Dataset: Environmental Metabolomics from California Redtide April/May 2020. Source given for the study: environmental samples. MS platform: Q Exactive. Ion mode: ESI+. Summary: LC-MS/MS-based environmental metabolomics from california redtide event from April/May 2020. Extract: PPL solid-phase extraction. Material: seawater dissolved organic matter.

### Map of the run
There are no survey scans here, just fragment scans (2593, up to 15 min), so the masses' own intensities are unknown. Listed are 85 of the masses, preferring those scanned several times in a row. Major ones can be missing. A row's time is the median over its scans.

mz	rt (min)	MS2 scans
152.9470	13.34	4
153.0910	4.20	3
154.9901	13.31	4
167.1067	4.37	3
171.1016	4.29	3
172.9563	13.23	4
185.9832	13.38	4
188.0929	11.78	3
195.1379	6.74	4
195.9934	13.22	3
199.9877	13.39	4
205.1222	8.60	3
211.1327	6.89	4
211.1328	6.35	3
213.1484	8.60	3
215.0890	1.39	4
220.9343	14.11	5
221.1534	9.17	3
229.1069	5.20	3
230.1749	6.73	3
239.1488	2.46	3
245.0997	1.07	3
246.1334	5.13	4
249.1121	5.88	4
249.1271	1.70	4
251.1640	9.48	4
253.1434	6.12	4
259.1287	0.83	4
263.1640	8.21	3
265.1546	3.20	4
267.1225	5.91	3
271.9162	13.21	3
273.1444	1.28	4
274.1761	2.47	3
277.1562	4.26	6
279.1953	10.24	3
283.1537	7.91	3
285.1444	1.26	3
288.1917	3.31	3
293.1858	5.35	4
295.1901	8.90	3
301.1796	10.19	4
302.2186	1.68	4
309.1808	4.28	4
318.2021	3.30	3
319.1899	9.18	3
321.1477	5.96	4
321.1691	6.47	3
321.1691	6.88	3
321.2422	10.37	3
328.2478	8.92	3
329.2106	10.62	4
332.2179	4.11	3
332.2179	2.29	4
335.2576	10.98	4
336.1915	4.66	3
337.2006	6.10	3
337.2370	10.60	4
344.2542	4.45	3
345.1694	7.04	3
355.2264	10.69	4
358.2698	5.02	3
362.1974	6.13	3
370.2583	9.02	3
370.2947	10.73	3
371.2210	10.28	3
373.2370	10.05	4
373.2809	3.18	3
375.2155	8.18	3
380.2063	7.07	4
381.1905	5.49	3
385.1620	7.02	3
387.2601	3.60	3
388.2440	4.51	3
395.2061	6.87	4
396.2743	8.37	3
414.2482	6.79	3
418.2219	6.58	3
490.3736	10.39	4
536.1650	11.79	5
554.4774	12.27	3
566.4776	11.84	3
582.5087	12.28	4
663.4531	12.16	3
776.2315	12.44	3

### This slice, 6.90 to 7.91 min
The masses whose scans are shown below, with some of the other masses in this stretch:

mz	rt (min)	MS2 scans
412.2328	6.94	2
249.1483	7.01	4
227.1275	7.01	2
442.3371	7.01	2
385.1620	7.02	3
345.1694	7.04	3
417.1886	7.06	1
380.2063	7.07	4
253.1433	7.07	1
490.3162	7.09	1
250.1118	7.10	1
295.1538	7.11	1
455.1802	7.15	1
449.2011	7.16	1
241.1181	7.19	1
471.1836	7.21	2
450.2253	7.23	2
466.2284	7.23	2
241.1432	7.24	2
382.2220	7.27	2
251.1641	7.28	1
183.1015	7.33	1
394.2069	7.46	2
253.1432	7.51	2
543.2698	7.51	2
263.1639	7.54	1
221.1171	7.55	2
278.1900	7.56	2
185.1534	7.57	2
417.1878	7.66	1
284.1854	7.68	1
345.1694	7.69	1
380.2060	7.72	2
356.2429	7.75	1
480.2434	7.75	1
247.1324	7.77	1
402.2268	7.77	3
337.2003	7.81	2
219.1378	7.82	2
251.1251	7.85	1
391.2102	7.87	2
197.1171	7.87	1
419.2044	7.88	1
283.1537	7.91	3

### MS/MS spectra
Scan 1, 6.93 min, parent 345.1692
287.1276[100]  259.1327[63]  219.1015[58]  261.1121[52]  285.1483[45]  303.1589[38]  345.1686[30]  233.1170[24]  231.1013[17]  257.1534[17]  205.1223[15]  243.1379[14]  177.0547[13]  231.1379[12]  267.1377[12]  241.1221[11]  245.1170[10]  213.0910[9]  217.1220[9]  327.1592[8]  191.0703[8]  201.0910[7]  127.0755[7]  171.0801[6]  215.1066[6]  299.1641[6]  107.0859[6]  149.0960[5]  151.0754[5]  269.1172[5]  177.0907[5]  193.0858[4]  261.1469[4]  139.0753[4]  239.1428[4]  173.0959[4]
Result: Composition C20H25O5+; not identified further.
Assigned peaks:
345.1686 C20H25O5+ (precursor)
327.1592 C20H23O4+ (loss of H2O)
303.1589 C18H23O4+ (loss of C2H2O)
299.1641 C19H23O3+ (loss of CH2O2)
287.1276 C17H19O4+ (loss of C3H6O)
285.1483 C18H21O3+ (loss of C2H4O2)
269.1172 C17H17O3+ (loss of C3H8O2)
267.1377 C18H19O2+ (loss of C2H6O3)
261.1121 C15H17O4+ (loss of C5H8O)
259.1327 C16H19O3+ (loss of C4H6O2)
257.1534 C17H21O2+ (loss of C3H4O3)
245.1170 C15H17O3+
243.1379 C16H19O2+
241.1221 C16H17O2+
239.1428 C17H19O+
233.1170 C14H17O3+
231.1379 C15H19O2+
231.1013 C14H15O3+
219.1015 C13H15O3+
217.1220 C14H17O2+
215.1066 C14H15O2+
213.0910 C14H13O2+
205.1223 C13H17O2+
201.0910 C13H13O2+
193.0858 C11H13O3+
191.0703 C11H11O3+
177.0907 C11H13O2+
177.0547 C10H9O3+
173.0959 C12H13O+
171.0801 C12H11O+
151.0754 C9H11O2+
149.0960 C10H13O+
139.0753 C8H11O2+
127.0755 C7H11O2+
107.0859 C8H11+

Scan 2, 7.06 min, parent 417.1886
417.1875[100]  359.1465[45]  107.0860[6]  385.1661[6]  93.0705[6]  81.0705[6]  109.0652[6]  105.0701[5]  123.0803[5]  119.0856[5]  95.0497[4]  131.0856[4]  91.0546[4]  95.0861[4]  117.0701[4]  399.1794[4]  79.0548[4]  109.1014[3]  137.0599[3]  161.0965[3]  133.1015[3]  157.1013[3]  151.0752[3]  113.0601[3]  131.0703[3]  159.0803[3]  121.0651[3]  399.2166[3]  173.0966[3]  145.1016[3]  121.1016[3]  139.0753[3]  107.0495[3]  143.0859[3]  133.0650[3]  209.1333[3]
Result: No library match. Ranked ion formulas (unconfirmed): C16H34O10P+ 0.52; C21H30NaO7+ 0.17. The first would be C16H33O10P as [M+H]+. Under C16H34O10P+: assigned product ions: 399.1794 C16H32O9P+, 359.1465 C13H28O9P+, 209.1333 C16H17+, 173.0966 C12H13O+, 161.0965 C11H13O+, 159.0803 C11H11O+, 157.1013 C12H13+, 151.0752 C9H11O2+, 145.1016 C11H13+, 143.0859 C11H11+, 139.0753 C8H11O2+, 137.0599 C8H9O2+, 133.0650 C9H9O+, 131.0856 C10H11+, 131.0703 C6H11O3+, 123.0803 C8H11O+, 121.0651 C8H9O+, 119.0856 C9H11+, 117.0701 C9H9+, 113.0601 C6H9O2+, 109.1014 C8H13+, 109.0652 C7H9O+, 107.0860 C8H11+, 107.0495 C7H7O+, 105.0701 C8H9+, 95.0861 C7H11+, 95.0497 C6H7O+, 93.0705 C7H9+, 91.0546 C7H7+, 81.0705 C6H9+, 79.0548 C6H7+.

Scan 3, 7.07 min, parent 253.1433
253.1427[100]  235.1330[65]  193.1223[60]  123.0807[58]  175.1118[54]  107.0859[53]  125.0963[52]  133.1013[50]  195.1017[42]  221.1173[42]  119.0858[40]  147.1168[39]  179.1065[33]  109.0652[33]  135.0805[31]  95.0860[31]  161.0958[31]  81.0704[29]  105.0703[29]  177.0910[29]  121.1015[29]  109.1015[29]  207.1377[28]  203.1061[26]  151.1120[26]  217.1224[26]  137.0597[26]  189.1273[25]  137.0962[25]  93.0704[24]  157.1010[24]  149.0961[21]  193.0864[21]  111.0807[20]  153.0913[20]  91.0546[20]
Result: Level 3: related to the [M+H-H2O]+ ion of artemisinin, CC1CCC2C(C)C(=O)OC3OC4(C)CCC1C32OO4, with -C (-12.0000 Da). Ion formula C14H21O4+. The link is tentative.
Assigned peaks:
253.1427 C14H21O4+ (precursor)
235.1330 C14H19O3+ (loss of H2O)
217.1224 C14H17O2+ (loss of 2 H2O)
207.1377 C13H19O2+ (loss of CH2O2)
195.1017 C11H15O3+ (loss of C3H6O)
193.1223 C12H17O2+ (loss of C2H4O2)
189.1273 C13H17O+ (loss of CH2O2 + H2O)
179.1065 C11H15O2+ (loss of C3H6O2)
177.0910 C11H13O2+ (loss of C3H8O2)
175.1118 C12H15O+ (loss of C2H6O3)
161.0958 C11H13O+ (loss of C3H8O3)
151.1120 C10H15O+
149.0961 C10H13O+
147.1168 C11H15+
137.0962 C9H13O+
135.0805 C9H11O+
123.0807 C8H11O+
119.0858 C9H11+
111.0807 C7H11O+
109.1015 C8H13+
109.0652 C7H9O+
107.0859 C8H11+
105.0703 C8H9+
95.0860 C7H11+
93.0704 C7H9+
91.0546 C7H7+
81.0704 C6H9+

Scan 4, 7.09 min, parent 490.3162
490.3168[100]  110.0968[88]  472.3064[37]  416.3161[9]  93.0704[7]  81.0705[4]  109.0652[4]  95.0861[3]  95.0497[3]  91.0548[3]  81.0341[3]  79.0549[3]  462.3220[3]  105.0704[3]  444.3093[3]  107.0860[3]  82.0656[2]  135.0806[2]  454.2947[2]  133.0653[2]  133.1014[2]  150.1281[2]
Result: Composition C28H44NO6+; not identified further.
Assigned peaks:
490.3168 C28H44NO6+ (precursor)
472.3064 C28H42NO5+ (loss of H2O)
416.3161 C26H42NO3+ (loss of C2H2O3)
110.0968 C7H12N+
109.0652 C7H9O+
93.0704 C7H9+
81.0705 C6H9+

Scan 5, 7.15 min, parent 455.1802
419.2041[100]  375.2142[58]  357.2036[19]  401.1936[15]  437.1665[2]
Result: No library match. No formula scored well. Neutral losses: HCl to 419.2041, HPO3 to 375.2142, H3PO4 to 357.2036.

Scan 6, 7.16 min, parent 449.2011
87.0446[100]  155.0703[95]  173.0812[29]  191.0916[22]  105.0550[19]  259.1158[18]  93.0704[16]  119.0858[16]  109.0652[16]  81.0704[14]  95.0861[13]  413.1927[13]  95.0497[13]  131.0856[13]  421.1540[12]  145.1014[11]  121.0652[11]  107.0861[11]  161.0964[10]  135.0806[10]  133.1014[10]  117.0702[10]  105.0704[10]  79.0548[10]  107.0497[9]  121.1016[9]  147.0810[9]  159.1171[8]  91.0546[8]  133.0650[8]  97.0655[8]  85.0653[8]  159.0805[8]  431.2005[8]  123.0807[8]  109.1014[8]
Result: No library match. Ranked ion formulas (unconfirmed): C20H33O11+ 0.88. The first would be C20H32O11 as [M+H]+. Under C20H33O11+: fragment formulas: 191.0916 C8H15O5+, 173.0812 C8H13O4+, 161.0964 C11H13O+, 159.1171 C12H15+, 159.0805 C11H11O+, 155.0703 C8H11O3+, 147.0810 C10H11O+, 145.1014 C11H13+, 135.0806 C9H11O+, 133.0650 C9H9O+, 131.0856 C10H11+, 123.0807 C8H11O+, 121.0652 C8H9O+, 119.0858 C9H11+, 117.0702 C9H9+, 109.1014 C8H13+, 109.0652 C7H9O+, 107.0861 C8H11+, 107.0497 C7H7O+, 105.0704 C8H9+, 105.0550 C4H9O3+, 97.0655 C6H9O+, 95.0861 C7H11+, 95.0497 C6H7O+, 93.0704 C7H9+, 91.0546 C7H7+, 87.0446 C4H7O2+, 85.0653 C5H9O+, 81.0704 C6H9+, 79.0548 C6H7+.

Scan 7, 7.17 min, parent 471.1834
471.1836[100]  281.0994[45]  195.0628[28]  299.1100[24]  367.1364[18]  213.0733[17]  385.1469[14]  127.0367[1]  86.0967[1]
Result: Likely CC(O)CC(=O)OC(C)CC(=O)OC(C)CC(=O)OC(C)CC(=O)OC(C)CC(=O)O (C20H32O11, [M+Na]+). Likely class: Carboxylic acids and derivatives.
Assigned peaks:
471.1836 C20H32NaO11+ (precursor)
385.1469 C16H26NaO9+ (loss of C4H6O2)
367.1364 C16H24NaO8+
299.1100 C12H20NaO7+
281.0994 C12H18NaO6+
213.0733 C8H14NaO5+
195.0628 C8H12NaO4+
Candidates for C20H32O11 [M+Na]+, with the chance of each:
CC(O)CC(=O)OC(C)CC(=O)OC(C)CC(=O)OC(C)CC(=O)OC(C)CC(=O)O: 78%
none of these: 22%

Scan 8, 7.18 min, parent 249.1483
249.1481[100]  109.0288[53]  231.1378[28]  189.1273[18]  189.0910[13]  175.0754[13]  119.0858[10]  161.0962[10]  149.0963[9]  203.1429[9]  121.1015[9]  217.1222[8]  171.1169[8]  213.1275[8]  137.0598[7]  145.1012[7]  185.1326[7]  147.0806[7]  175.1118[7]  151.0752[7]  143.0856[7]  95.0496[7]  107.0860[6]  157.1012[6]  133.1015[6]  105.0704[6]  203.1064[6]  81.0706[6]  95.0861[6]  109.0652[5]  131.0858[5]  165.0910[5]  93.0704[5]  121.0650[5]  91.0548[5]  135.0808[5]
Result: Ion C15H21O3+, likely [M+H]+ of C15H20O3; structure open.
Assigned peaks:
249.1481 C15H21O3+ (precursor)
231.1378 C15H19O2+ (loss of H2O)
217.1222 C14H17O2+ (loss of CH4O)
213.1275 C15H17O+ (loss of 2 H2O)
203.1429 C14H19O+ (loss of CH2O2)
203.1064 C13H15O2+ (loss of C2H6O)
189.1273 C13H17O+ (loss of C2H4O2)
189.0910 C12H13O2+ (loss of C3H8O)
185.1326 C14H17+ (loss of CH2O2 + H2O)
175.1118 C12H15O+ (loss of C3H6O2)
175.0754 C11H11O2+ (loss of C4H10O)
171.1169 C13H15+ (loss of C2H6O3)
165.0910 C10H13O2+ (loss of C5H8O)
161.0962 C11H13O+ (loss of C4H8O2)
157.1012 C12H13+ (loss of C3H8O3)
151.0752 C9H11O2+ (loss of C6H10O)
149.0963 C10H13O+
147.0806 C10H11O+
145.1012 C11H13+
143.0856 C11H11+
137.0598 C8H9O2+
135.0808 C9H11O+
131.0858 C10H11+
121.0650 C8H9O+
119.0858 C9H11+
109.0652 C7H9O+
109.0288 C6H5O2+
107.0860 C8H11+
105.0704 C8H9+
95.0861 C7H11+
95.0496 C6H7O+
93.0704 C7H9+
91.0548 C7H7+
81.0706 C6H9+

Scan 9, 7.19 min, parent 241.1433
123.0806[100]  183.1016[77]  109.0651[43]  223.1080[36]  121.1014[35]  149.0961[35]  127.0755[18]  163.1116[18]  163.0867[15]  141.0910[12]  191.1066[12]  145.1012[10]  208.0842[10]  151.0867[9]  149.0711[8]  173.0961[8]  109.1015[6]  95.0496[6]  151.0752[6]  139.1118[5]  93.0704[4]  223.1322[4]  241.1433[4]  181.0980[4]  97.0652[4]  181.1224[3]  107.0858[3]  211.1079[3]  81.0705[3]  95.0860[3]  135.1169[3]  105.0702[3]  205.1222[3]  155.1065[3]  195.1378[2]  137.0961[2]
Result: Composition C13H21O4+; not identified further.
Assigned peaks:
241.1433 C13H21O4+ (precursor)
223.1322 C13H19O3+ (loss of H2O)
191.1066 C12H15O2+
183.1016 C10H15O3+ (loss of C3H6O)
173.0961 C12H13O+
163.1116 C11H15O+ (loss of C2H6O3)
151.0752 C9H11O2+ (loss of C4H10O2)
149.0961 C10H13O+ (loss of C3H8O3)
145.1012 C11H13+
141.0910 C8H13O2+
139.1118 C9H15O+
127.0755 C7H11O2+
123.0806 C8H11O+
109.1015 C8H13+
109.0651 C7H9O+
95.0496 C6H7O+
93.0704 C7H9+

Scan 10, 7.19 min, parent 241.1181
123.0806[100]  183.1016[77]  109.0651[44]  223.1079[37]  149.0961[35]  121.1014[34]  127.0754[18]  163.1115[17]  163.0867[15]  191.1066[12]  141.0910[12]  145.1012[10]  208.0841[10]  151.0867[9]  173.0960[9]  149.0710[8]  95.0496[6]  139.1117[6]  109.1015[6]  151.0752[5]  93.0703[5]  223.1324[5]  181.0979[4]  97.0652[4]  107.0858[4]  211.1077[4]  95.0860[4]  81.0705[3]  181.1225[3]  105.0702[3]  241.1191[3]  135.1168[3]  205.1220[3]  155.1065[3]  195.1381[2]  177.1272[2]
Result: Ion C11H17N2O4+, likely [M+H]+ of C11H16N2O4; structure open.
Assigned peaks:
241.1191 C11H17N2O4+ (precursor)
223.1079 C11H15N2O3+ (loss of H2O)
183.1016 C10H15O3+ (loss of CH2N2O)
163.0867 C9H11N2O+ (loss of C2H6O3)
151.0867 C8H11N2O+ (loss of C3H6O3)
151.0752 C9H11O2+ (loss of C2H6N2O2)
149.0961 C10H13O+ (loss of CH4N2O3)
149.0710 C8H9N2O+ (loss of C3H8O3)
141.0910 C8H13O2+
139.1117 C9H15O+
127.0754 C7H11O2+
123.0806 C8H11O+
109.1015 C8H13+
109.0651 C7H9O+
95.0496 C6H7O+
93.0703 C7H9+

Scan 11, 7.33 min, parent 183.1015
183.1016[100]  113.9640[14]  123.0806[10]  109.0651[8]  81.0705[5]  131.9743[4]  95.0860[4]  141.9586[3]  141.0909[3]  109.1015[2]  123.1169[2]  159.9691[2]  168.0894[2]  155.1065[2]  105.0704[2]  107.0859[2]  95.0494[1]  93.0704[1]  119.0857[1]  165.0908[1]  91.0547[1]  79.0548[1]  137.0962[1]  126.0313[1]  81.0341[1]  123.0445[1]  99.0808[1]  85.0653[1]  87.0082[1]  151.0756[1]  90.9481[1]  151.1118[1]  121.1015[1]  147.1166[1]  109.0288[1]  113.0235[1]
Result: Composition C10H15O3+; not identified further.
Assigned peaks:
183.1016 C10H15O3+ (precursor)
165.0908 C10H13O2+ (loss of H2O)
155.1065 C9H15O2+ (loss of CO)
151.0756 C9H11O2+ (loss of CH4O)
141.0909 C8H13O2+ (loss of C2H2O)
137.0962 C9H13O+ (loss of CH2O2)
123.0806 C8H11O+ (loss of C2H4O2)
123.0445 C7H7O2+ (loss of C3H8O)
119.0857 C9H11+ (loss of CH2O2 + H2O)
113.0235 C5H5O3+ (loss of C5H10)
109.1015 C8H13+ (loss of C2H2O3)
109.0651 C7H9O+ (loss of C3H6O2)
109.0288 C6H5O2+ (loss of C4H10O)
107.0859 C8H11+ (loss of C2H4O3)
105.0704 C8H9+ (loss of C2H6O3)
99.0808 C6H11O+ (loss of C4H4O2)
95.0860 C7H11+ (loss of C3H4O3)
95.0494 C6H7O+ (loss of C4H8O2)
93.0704 C7H9+ (loss of C3H6O3)
91.0547 C7H7+ (loss of C3H8O3)
87.0082 C3H3O3+ (loss of C7H12)
85.0653 C5H9O+ (loss of C5H6O2)
81.0705 C6H9+
81.0341 C5H5O+
79.0548 C6H7+

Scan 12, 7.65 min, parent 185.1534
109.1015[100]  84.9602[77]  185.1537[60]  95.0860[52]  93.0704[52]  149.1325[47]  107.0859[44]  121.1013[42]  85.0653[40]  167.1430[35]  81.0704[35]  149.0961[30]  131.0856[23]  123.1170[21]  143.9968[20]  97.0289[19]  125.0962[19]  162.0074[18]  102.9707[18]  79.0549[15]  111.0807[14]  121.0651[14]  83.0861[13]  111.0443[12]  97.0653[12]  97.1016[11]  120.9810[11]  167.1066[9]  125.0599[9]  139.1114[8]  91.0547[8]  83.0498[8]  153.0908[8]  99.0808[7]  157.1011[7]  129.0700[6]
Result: Ion C11H21O2+, likely [M+H]+ of C11H20O2; structure open.
Assigned peaks:
185.1537 C11H21O2+ (precursor)
167.1430 C11H19O+ (loss of H2O)
149.1325 C11H17+ (loss of 2 H2O)
139.1114 C9H15O+ (loss of C2H6O)
125.0962 C8H13O+ (loss of C3H8O)
123.1170 C9H15+ (loss of C2H6O2)
111.0807 C7H11O+ (loss of C4H10O)
109.1015 C8H13+ (loss of C3H8O2)
107.0859 C8H11+
99.0808 C6H11O+ (loss of C5H10O)
97.1016 C7H13+ (loss of C4H8O2)
97.0653 C6H9O+ (loss of C5H12O)
95.0860 C7H11+ (loss of C4H10O2)
93.0704 C7H9+
91.0547 C7H7+
85.0653 C5H9O+
83.0861 C6H11+
83.0498 C5H7O+
81.0704 C6H9+
79.0549 C6H7+

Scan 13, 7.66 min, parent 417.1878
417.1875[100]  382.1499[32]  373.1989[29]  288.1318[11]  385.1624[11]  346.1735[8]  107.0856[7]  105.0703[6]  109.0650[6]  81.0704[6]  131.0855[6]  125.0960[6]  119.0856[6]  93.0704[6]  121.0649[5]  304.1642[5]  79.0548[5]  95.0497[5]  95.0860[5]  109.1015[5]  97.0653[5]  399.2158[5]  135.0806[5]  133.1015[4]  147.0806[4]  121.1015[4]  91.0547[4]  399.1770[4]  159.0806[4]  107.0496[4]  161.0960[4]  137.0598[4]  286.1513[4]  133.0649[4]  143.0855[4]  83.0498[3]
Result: Ion C21H30NaO7+, likely [M+Na]+ of C21H30O7; structure open.
Assigned peaks:
417.1875 C21H30NaO7+ (precursor)
399.1770 C21H28NaO6+ (loss of H2O)
385.1624 C20H26NaO6+ (loss of CH4O)
373.1989 C20H30NaO5+ (loss of CO2)
304.1642 C16H25NaO4+•
161.0960 C11H13O+
159.0806 C11H11O+
147.0806 C10H11O+
143.0855 C11H11+
137.0598 C8H9O2+
135.0806 C9H11O+
133.0649 C9H9O+
131.0855 C10H11+
125.0960 C8H13O+
121.0649 C8H9O+
119.0856 C9H11+
109.1015 C8H13+
109.0650 C7H9O+
107.0856 C8H11+
107.0496 C7H7O+
105.0703 C8H9+
97.0653 C6H9O+
95.0860 C7H11+
95.0497 C6H7O+
93.0704 C7H9+
91.0547 C7H7+
83.0498 C5H7O+
81.0704 C6H9+
79.0548 C6H7+

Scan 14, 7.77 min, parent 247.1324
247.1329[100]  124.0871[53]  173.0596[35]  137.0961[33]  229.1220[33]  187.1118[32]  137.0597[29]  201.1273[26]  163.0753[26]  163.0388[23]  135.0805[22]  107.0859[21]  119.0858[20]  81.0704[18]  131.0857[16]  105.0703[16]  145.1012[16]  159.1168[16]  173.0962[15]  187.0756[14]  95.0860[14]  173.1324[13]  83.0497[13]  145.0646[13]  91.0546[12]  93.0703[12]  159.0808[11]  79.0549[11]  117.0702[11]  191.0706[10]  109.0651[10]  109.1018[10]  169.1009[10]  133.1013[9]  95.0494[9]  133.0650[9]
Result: Composition C15H19O3+; not identified further.
Assigned peaks:
247.1329 C15H19O3+ (precursor)
229.1220 C15H17O2+ (loss of H2O)
201.1273 C14H17O+ (loss of CH2O2)
191.0706 C11H11O3+ (loss of C4H8)
187.1118 C13H15O+ (loss of C2H4O2)
187.0756 C12H11O2+ (loss of C3H8O)
173.1324 C13H17+ (loss of C2H2O3)
173.0962 C12H13O+ (loss of C3H6O2)
173.0596 C11H9O2+ (loss of C4H10O)
169.1009 C13H13+ (loss of C2H6O3)
163.0753 C10H11O2+ (loss of C5H8O)
163.0388 C9H7O3+ (loss of C6H12)
159.1168 C12H15+ (loss of C3H4O3)
159.0808 C11H11O+ (loss of C4H8O2)
145.1012 C11H13+
145.0646 C10H9O+
137.0961 C9H13O+
137.0597 C8H9O2+
135.0805 C9H11O+
133.0650 C9H9O+
131.0857 C10H11+
119.0858 C9H11+
117.0702 C9H9+
109.1018 C8H13+
109.0651 C7H9O+
107.0859 C8H11+
105.0703 C8H9+
95.0860 C7H11+
95.0494 C6H7O+
93.0703 C7H9+
91.0546 C7H7+
83.0497 C5H7O+
81.0704 C6H9+
79.0549 C6H7+

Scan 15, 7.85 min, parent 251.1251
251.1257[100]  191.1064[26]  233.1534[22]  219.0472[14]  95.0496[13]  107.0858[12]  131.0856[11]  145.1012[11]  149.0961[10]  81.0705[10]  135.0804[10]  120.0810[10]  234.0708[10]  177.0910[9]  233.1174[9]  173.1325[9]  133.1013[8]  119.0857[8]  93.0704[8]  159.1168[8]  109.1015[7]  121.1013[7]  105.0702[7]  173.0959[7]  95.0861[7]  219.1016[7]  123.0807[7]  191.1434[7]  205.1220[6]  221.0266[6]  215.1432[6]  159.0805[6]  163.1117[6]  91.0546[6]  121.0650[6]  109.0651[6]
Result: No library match. No formula scored well. Fragments with one fitting formula: 123.0807 C8H11O+, 120.0810 C8H10N+, 109.1015 C8H13+, 109.0651 C7H9O+, 107.0858 C8H11+, 95.0861 C7H11+, 95.0496 C6H7O+, 93.0704 C7H9+, 81.0705 C6H9+. Often a marker: 120.0810 (phenylalanine immonium); isomers are possible.

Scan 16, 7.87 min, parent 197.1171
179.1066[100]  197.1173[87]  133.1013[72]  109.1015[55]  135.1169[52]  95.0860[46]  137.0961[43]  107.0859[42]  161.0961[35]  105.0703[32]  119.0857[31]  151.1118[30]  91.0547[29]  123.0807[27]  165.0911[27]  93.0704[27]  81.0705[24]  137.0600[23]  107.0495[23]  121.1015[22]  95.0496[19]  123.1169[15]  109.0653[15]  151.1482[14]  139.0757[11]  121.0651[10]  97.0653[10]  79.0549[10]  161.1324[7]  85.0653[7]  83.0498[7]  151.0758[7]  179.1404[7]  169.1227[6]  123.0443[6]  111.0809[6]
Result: [M+H]+ of C11H16O3; probably Loliolide, CC1(C)CC(O)CC2(C)OC(=O)C=C12 or a near isomer. Likely class: Benzofurans.
Assigned peaks:
197.1173 C11H17O3+ (precursor)
179.1066 C11H15O2+ (loss of H2O)
169.1227 C10H17O2+ (loss of CO)
165.0911 C10H13O2+ (loss of CH4O)
161.0961 C11H13O+ (loss of 2 H2O)
151.1118 C10H15O+ (loss of CH2O2)
151.0758 C9H11O2+ (loss of C2H6O)
139.0757 C8H11O2+ (loss of C3H6O)
137.0961 C9H13O+ (loss of C2H4O2)
137.0600 C8H9O2+ (loss of C3H8O)
135.1169 C10H15+ (loss of CH2O3)
123.1169 C9H15+ (loss of C2H2O3)
123.0807 C8H11O+ (loss of C3H6O2)
123.0443 C7H7O2+ (loss of C4H10O)
121.0651 C8H9O+ (loss of C3H8O2)
119.0857 C9H11+ (loss of C2H6O3)
111.0809 C7H11O+ (loss of C4H6O2)
109.1015 C8H13+ (loss of C3H4O3)
109.0653 C7H9O+ (loss of C4H8O2)
107.0859 C8H11+ (loss of C3H6O3)
107.0495 C7H7O+ (loss of C4H10O2)
105.0703 C8H9+ (loss of C3H8O3)
97.0653 C6H9O+
95.0860 C7H11+
95.0496 C6H7O+
93.0704 C7H9+
91.0547 C7H7+
85.0653 C5H9O+
83.0498 C5H7O+
81.0705 C6H9+
79.0549 C6H7+
Candidates for C11H16O3 [M+H]+, with the chance of each:
Loliolide, CC1(C)CC(O)CC2(C)OC(=O)C=C12: 20%
none of these: 80%

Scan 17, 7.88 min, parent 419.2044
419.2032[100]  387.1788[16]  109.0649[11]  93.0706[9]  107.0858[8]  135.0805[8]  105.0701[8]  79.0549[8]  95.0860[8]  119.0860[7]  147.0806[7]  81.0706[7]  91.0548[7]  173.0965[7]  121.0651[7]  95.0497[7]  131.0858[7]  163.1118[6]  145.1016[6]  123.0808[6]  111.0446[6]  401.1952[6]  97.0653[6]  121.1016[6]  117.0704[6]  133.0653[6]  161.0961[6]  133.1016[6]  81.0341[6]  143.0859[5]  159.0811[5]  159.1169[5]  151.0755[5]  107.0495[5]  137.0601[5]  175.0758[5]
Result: Ion C21H32NaO7+, likely [M+Na]+ of C21H32O7; structure open.
Assigned peaks:
419.2032 C21H32NaO7+ (precursor)
401.1952 C21H30NaO6+ (loss of H2O)
387.1788 C20H28NaO6+ (loss of CH4O)
175.0758 C11H11O2+
173.0965 C12H13O+
163.1118 C11H15O+
161.0961 C11H13O+
159.1169 C12H15+
159.0811 C11H11O+
151.0755 C9H11O2+
147.0806 C10H11O+
145.1016 C11H13+
143.0859 C11H11+
137.0601 C8H9O2+
135.0805 C9H11O+
133.0653 C9H9O+
131.0858 C10H11+
123.0808 C8H11O+
121.0651 C8H9O+
119.0860 C9H11+
117.0704 C9H9+
111.0446 C6H7O2+
109.0649 C7H9O+
107.0858 C8H11+
107.0495 C7H7O+
105.0701 C8H9+
97.0653 C6H9O+
95.0860 C7H11+
95.0497 C6H7O+
93.0706 C7H9+
91.0548 C7H7+
81.0706 C6H9+
81.0341 C5H5O+
79.0549 C6H7+

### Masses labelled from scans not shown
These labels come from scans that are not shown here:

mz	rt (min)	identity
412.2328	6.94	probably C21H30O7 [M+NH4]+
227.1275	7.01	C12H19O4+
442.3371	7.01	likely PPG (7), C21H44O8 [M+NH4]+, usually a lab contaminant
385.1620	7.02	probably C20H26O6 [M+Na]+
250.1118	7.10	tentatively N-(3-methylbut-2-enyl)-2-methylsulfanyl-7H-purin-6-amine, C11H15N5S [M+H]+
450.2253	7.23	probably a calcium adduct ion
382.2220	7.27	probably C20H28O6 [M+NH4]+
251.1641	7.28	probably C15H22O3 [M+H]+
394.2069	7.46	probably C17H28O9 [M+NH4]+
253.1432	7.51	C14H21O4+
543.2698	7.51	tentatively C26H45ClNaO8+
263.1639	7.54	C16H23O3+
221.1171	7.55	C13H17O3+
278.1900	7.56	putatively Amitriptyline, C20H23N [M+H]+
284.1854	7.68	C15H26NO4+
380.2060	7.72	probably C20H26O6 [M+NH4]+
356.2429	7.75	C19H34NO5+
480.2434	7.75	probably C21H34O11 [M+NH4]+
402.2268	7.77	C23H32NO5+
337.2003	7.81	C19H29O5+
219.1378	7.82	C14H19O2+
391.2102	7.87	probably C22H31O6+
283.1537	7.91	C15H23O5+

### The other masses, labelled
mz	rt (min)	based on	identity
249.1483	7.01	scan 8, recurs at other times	probably C15H20O3 [M+H]+ (perhaps background, or a peak's tail)
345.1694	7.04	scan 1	C20H25O5+
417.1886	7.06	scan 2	no label
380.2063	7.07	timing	probably [M+NH4]+ of the molecule that gives 385.1620 (C20H26O6)
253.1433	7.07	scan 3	C14H21O4+
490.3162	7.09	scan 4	C28H44NO6+
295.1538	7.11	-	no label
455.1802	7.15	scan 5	no label
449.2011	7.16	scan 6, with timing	probably [M+H]+ of the molecule that gives 471.1836 (C20H32O11)
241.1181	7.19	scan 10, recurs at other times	probably C11H16N2O4 [M+H]+ (perhaps background, or a peak's tail)
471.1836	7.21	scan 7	likely CC(O)CC(=O)OC(C)CC(=O)OC(C)CC(=O)OC(C)CC(=O)OC(C)CC(=O)O, C20H32O11 [M+Na]+
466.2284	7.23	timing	probably [M+NH4]+ of the molecule that gives 471.1836 (C20H32O11)
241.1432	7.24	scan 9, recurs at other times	C13H21O4+ (perhaps background, or a peak's tail)
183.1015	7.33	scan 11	C10H15O3+
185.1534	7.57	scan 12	probably C11H20O2 [M+H]+
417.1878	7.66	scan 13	probably C21H30O7 [M+Na]+
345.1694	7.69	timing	probably [M+H-H2O]+ of the molecule that gives 380.2060 (C20H26O6)
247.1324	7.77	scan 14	C15H19O3+
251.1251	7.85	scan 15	no label
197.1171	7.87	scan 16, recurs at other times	likely Loliolide or an isomer, C11H16O3 [M+H]+ (perhaps background, or a peak's tail)
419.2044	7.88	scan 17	probably C21H32O7 [M+Na]+

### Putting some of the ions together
- At 7.02 min, 2 masses probably come from one molecule, C20H26O6: 385.1620 [M+Na]+ and 380.2063 [M+NH4]+.
- At 7.21 min, 3 masses probably come from one molecule, likely CC(O)CC(=O)OC(C)CC(=O)OC(C)CC(=O)OC(C)CC(=O)OC(C)CC(=O)O (C20H32O11): 471.1836 [M+Na]+, 449.2011 [M+H]+ and 466.2284 [M+NH4]+.
- At 7.72 min, 2 masses probably come from one molecule, C20H26O6: 380.2060 [M+NH4]+ and 345.1694 [M+H-H2O]+.